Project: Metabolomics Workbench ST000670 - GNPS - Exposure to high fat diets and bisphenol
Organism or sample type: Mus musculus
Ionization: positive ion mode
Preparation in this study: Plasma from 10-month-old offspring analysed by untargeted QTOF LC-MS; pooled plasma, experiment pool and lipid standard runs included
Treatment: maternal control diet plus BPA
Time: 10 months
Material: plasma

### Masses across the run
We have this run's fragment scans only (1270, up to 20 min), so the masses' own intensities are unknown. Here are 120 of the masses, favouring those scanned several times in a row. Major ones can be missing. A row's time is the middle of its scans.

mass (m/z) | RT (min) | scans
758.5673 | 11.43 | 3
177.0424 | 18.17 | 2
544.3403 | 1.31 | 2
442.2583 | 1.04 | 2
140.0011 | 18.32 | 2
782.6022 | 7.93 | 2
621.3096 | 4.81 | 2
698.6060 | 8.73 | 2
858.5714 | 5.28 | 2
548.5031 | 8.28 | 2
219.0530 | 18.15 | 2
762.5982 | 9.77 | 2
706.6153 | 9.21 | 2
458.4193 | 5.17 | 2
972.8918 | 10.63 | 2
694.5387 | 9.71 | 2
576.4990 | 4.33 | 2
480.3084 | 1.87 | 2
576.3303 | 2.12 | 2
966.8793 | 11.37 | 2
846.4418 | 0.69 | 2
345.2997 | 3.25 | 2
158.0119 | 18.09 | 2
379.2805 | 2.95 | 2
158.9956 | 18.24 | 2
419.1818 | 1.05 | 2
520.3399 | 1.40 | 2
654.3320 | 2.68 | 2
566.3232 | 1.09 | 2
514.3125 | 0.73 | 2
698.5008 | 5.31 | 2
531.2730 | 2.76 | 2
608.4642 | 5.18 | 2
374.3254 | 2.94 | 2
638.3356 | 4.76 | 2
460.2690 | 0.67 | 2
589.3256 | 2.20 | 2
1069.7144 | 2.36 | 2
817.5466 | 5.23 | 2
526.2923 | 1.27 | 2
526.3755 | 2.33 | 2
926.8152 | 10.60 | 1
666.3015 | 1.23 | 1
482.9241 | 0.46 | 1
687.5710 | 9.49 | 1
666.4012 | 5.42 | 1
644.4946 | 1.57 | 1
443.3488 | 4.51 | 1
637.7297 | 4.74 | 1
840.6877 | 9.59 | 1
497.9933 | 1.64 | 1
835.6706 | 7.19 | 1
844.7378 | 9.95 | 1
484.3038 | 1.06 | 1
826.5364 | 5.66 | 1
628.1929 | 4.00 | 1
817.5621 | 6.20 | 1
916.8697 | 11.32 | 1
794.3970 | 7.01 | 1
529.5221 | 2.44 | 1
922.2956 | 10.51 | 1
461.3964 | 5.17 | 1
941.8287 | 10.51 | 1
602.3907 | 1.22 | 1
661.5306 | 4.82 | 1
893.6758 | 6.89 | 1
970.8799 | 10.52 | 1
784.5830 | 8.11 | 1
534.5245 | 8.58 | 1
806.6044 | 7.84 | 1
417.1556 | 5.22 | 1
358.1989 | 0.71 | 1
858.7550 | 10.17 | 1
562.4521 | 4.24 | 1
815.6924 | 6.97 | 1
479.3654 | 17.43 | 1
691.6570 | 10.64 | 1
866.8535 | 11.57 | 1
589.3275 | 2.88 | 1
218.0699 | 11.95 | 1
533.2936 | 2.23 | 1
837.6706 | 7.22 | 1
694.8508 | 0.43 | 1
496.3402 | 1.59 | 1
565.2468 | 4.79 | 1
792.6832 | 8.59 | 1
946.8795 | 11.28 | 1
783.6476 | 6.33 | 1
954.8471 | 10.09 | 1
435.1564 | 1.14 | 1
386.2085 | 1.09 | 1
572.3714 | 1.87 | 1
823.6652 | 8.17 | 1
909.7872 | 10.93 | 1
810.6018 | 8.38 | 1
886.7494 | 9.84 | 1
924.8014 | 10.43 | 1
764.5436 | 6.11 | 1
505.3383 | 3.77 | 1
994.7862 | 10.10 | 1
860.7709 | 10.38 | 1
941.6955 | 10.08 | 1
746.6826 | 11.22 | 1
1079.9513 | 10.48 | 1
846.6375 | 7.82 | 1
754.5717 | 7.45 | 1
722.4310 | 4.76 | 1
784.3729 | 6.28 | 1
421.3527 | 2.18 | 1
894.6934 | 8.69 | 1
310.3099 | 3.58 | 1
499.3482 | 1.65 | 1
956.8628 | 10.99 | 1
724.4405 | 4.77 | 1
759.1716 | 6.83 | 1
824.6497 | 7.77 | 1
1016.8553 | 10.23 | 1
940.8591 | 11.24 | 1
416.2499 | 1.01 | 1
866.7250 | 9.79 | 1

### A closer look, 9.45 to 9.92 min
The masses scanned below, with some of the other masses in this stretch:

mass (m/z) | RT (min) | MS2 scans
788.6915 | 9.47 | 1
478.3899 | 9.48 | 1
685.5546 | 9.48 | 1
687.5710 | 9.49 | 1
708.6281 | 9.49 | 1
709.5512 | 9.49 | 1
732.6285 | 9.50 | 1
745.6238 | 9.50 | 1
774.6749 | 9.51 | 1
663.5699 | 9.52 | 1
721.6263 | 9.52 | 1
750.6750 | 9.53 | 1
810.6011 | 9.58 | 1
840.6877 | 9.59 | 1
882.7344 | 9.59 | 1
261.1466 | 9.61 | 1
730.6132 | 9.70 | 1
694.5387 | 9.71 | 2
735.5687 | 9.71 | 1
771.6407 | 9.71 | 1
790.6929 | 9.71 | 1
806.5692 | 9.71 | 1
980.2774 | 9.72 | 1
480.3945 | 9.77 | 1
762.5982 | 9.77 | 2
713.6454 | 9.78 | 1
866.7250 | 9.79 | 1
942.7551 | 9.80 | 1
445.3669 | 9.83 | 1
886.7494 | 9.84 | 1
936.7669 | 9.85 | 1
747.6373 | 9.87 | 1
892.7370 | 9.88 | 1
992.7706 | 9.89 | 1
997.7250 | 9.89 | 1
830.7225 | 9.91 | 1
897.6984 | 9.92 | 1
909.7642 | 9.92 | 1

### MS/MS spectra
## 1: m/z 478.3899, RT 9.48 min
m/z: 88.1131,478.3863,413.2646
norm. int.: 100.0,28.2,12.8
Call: Ion formula probably C29H52NO4+. Likely class: Steroids and steroid derivatives.
Annotated peaks: 478.3863 precursor; 88.1131 C5H14N+

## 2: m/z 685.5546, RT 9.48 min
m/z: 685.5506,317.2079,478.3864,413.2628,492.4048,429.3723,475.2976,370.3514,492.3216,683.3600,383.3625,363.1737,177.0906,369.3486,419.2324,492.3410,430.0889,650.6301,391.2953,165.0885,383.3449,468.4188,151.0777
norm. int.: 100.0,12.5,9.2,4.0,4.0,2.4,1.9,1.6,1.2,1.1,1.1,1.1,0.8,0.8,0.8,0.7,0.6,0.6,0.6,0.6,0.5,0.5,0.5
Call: Ion formula probably C45H74NaO3+. A better scan would help confirm this.

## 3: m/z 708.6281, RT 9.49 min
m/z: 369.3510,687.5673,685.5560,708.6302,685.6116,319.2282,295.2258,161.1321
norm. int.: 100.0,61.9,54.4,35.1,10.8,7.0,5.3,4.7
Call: Ion formula C47H82NO3+; adduct and structure open. A better scan would help confirm this.

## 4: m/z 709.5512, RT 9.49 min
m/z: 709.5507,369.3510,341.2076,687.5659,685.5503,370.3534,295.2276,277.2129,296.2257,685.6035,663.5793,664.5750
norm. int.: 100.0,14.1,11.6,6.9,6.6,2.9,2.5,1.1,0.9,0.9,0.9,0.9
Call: Likely formula C47H74O3 ([M+Na]+, ion C47H74NaO3+). Likely class: Steroids and steroid derivatives. A better scan would help confirm this.
Annotated peaks: 709.5507 precursor; 341.2076 C20H30NaO3+; 295.2276 C18H31O3+; 277.2129 C16H30NaO2+

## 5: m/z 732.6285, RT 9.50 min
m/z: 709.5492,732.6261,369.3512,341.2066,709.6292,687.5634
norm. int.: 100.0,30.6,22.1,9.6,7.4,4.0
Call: Ion formula probably C49H82NO3+. A better scan would help confirm this. Much of the strong signal is not assigned to this ion.

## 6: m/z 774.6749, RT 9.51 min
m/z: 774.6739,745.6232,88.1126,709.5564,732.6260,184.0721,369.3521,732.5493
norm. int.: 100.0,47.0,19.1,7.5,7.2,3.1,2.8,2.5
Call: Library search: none. No confident formula. Neutral losses: C3H6 to 732.6260. Low-mass fragments fit 88.1126 C5H14N+.

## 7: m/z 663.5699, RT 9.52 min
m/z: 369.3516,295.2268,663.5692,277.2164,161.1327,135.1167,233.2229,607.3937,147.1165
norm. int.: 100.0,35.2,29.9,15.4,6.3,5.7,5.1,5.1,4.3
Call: Likely formula C45H74O3 ([M+H]+, ion C45H75O3+). Likely class: Steroids and steroid derivatives.
Possible structures for C45H74O3 [M+H]+ (probability): 14% CCCCCc1oc(CCCCCCC(=O)OC2CCC3(C)C(=CCC4C3CCC3(C)C(C(C)CCCC(C)C)CCC43)C2)c(C)c1C; 86% none of these
Annotated peaks: 663.5692 precursor; 369.3516 C27H45+; 295.2268 C18H31O3+; 277.2164 C18H29O2+; 161.1327 C12H17+; 147.1165 C11H15+; 135.1167 C10H15+

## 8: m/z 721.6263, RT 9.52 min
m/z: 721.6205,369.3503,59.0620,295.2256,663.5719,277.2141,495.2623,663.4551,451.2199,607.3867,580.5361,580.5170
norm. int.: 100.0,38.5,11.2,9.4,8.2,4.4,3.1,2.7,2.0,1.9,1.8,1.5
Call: Ion formula probably C47H81N2O3+. This ion alone may not settle the call.
Annotated peaks: 721.6205 precursor; 663.5719 C45H75O3+ (loss of C2H6N2); 369.3503 C27H45+; 295.2256 C18H31O3+; 277.2141 C18H29O2+

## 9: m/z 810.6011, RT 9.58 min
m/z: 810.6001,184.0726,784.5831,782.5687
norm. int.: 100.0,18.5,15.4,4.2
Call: Likely formula C46H84NO8P ([M+H]+, ion C46H85NO8P+). A better scan would help confirm this.
Annotated peaks: 810.6001 precursor; 784.5831 C44H83NO8P+ (loss of C2H2); 782.5687 C44H81NO8P+ (loss of C2H4); 184.0726 C5H15NO4P+

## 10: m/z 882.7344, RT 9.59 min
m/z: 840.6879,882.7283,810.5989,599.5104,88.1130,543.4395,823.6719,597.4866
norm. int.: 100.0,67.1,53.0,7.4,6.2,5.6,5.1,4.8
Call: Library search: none. No confident formula. Neutral losses: C3H6 to 840.6879. Low-mass fragments fit 88.1130 C5H14N+.

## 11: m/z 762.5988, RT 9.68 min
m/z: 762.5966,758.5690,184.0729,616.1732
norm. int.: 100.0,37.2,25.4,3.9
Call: Lipid: PC 34:0 (C42H84NO8P, [M+H]+). Only the total of carbons and double bonds is known.
Annotated peaks: 762.5966 precursor; 184.0729 C5H15NO4P+

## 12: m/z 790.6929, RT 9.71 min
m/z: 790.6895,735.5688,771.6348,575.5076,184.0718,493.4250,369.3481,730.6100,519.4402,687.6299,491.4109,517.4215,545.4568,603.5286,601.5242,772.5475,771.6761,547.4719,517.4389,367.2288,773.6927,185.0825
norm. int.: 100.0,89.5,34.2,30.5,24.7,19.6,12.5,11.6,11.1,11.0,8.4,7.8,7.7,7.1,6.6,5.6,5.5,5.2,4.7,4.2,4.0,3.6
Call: Ion formula C49H92NO6+; adduct and structure open.

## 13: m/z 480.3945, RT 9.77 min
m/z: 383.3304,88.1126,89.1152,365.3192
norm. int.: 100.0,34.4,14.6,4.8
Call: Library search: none. Ranked ion formulas (unconfirmed): C31H50N3O+, score 0.28. Low-mass fragments fit 88.1126 C5H14N+.

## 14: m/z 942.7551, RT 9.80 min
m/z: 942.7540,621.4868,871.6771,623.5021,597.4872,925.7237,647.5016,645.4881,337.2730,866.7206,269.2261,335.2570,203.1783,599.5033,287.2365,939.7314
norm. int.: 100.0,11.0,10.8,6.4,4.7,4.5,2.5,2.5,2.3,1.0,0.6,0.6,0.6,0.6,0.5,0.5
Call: [M+NH4]+ of TG 58:11, C61H96O6 (rule-based lipid annotation). Sum composition; the individual chains are not resolved.
Annotated peaks: 942.7540 precursor; 925.7237 C61H97O6+ (loss of NH3); 871.6771 C57H91O6+ (loss of C4H9N); 866.7206 C55H96NO6+ (loss of C6H4); 647.5016 C43H67O4+; 645.4881 C43H65O4+; 623.5021 C41H67O4+; 621.4868 C41H65O4+; 599.5033 C39H67O4+; 597.4872 C39H65O4+; 337.2730 C21H37O3+; 335.2570 C21H35O3+; 287.2365 C20H31O+; 269.2261 C20H29+; 203.1783 C15H23+

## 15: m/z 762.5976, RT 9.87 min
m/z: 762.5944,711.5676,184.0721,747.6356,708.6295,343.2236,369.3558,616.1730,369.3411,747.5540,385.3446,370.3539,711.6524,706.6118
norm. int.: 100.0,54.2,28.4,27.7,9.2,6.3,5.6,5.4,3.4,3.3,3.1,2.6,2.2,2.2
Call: phosphatidylcholine; PC 34:0; C42H84NO8P; [M+H]+.
Annotated peaks: 762.5944 precursor; 706.6118 C40H85NO6P+ (loss of C2O2); 385.3446 C27H45O+; 343.2236 C15H36O6P+; 184.0721 C5H15NO4P+

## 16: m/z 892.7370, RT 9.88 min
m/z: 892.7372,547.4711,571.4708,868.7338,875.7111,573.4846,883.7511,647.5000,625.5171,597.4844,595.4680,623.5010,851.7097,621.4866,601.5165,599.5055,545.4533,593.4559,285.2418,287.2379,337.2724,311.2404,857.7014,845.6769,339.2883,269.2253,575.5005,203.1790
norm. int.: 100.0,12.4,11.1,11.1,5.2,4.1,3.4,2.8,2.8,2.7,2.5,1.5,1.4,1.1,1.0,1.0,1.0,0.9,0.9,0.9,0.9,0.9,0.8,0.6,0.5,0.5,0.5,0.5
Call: Ion formula C57H98NO6+; adduct and structure open.
Annotated peaks: 892.7372 precursor; 875.7111 C57H95O6+ (loss of NH3); 857.7014 C57H93O5+ (loss of H2O + NH3); 851.7097 C55H95O6+ (loss of C2H3N); 647.5000 C43H67O4+; 625.5171 C41H69O4+; 623.5010 C41H67O4+; 621.4866 C41H65O4+; 601.5165 C39H69O4+; 597.4844 C39H65O4+; 595.4680 C39H63O4+; 593.4559 C39H61O4+; 575.5005 C37H67O4+; 573.4846 C37H65O4+; 571.4708 C37H63O4+; 547.4711 C35H63O4+; 545.4533 C35H61O4+; 339.2883 C21H39O3+; 337.2724 C21H37O3+; 287.2379 C20H31O+; 285.2418 C17H33O3+; 269.2253 C20H29+; 203.1790 C15H23+

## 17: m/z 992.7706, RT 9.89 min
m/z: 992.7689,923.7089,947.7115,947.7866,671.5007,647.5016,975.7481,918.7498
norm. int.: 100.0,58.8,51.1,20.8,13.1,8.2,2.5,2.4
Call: Lipid: TG 62:14 (C65H98O6, [M+NH4]+).
Annotated peaks: 992.7689 precursor; 975.7481 C65H99O6+ (loss of NH3); 947.7115 C63H95O6+ (loss of C2H7N); 923.7089 C61H95O6+ (loss of C4H7N); 671.5007 C45H67O4+; 647.5016 C43H67O4+

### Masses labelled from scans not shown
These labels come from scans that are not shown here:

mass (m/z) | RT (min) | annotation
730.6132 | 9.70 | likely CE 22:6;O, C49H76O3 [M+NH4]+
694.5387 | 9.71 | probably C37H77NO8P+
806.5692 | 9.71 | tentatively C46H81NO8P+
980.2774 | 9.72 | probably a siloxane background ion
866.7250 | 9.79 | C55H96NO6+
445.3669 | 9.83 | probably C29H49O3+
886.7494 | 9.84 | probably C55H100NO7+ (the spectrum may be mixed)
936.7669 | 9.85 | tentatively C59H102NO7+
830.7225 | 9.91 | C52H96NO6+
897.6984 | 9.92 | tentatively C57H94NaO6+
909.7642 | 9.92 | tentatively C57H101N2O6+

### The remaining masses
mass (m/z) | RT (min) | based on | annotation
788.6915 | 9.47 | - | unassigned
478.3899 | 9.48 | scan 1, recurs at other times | tentatively C29H52NO4+ (perhaps background, or a peak's tail)
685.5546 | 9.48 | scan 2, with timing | probably [M+Na]+ of the molecule that gives 663.5699 (C45H74O3)
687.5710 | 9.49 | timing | probably [M+H]+ of the molecule that gives 709.5512 (C47H74O3)
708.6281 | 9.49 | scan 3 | probably C47H82NO3+
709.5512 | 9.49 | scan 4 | probably C47H74O3 [M+Na]+
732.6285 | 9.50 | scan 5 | tentatively C49H82NO3+ (the spectrum may be mixed)
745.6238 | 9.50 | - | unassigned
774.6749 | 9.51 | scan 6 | unassigned
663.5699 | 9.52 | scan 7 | probably C45H74O3 [M+H]+
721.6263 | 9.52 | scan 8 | tentatively C47H81N2O3+
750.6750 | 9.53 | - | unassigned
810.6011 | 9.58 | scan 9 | probably C46H84NO8P [M+H]+
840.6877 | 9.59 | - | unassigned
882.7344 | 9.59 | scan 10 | unassigned
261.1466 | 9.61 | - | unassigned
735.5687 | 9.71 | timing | probably [M+Na]+ of the molecule that gives 730.6132 (likely CE 22:6;O)
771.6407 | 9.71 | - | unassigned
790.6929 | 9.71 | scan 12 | probably C49H92NO6+
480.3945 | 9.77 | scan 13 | unassigned
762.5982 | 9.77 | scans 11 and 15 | PC 34:0, C42H84NO8P [M+H]+
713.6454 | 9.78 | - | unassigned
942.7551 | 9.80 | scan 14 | TG 58:11, C61H96O6 [M+NH4]+
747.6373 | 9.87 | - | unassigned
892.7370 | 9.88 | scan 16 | C57H98NO6+
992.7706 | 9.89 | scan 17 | TG 62:14, C65H98O6 [M+NH4]+
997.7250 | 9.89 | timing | probably [M+Na]+ of the molecule that gives 992.7706 (TG 62:14)

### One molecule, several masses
- At 9.49 min, 2 masses probably come from one molecule, C47H74O3: 709.5512 [M+Na]+ and 687.5710 [M+H]+.
- At 9.52 min, 2 masses probably come from one molecule, C45H74O3: 663.5699 [M+H]+ and 685.5546 [M+Na]+.
- At 9.70 min, 2 masses probably come from one molecule, likely CE 22:6;O (C49H76O3): 730.6132 [M+NH4]+ and 735.5687 [M+Na]+.
- At 9.89 min, 2 masses probably come from one molecule, TG 62:14 (C65H98O6): 992.7706 [M+NH4]+ and 997.7250 [M+Na]+.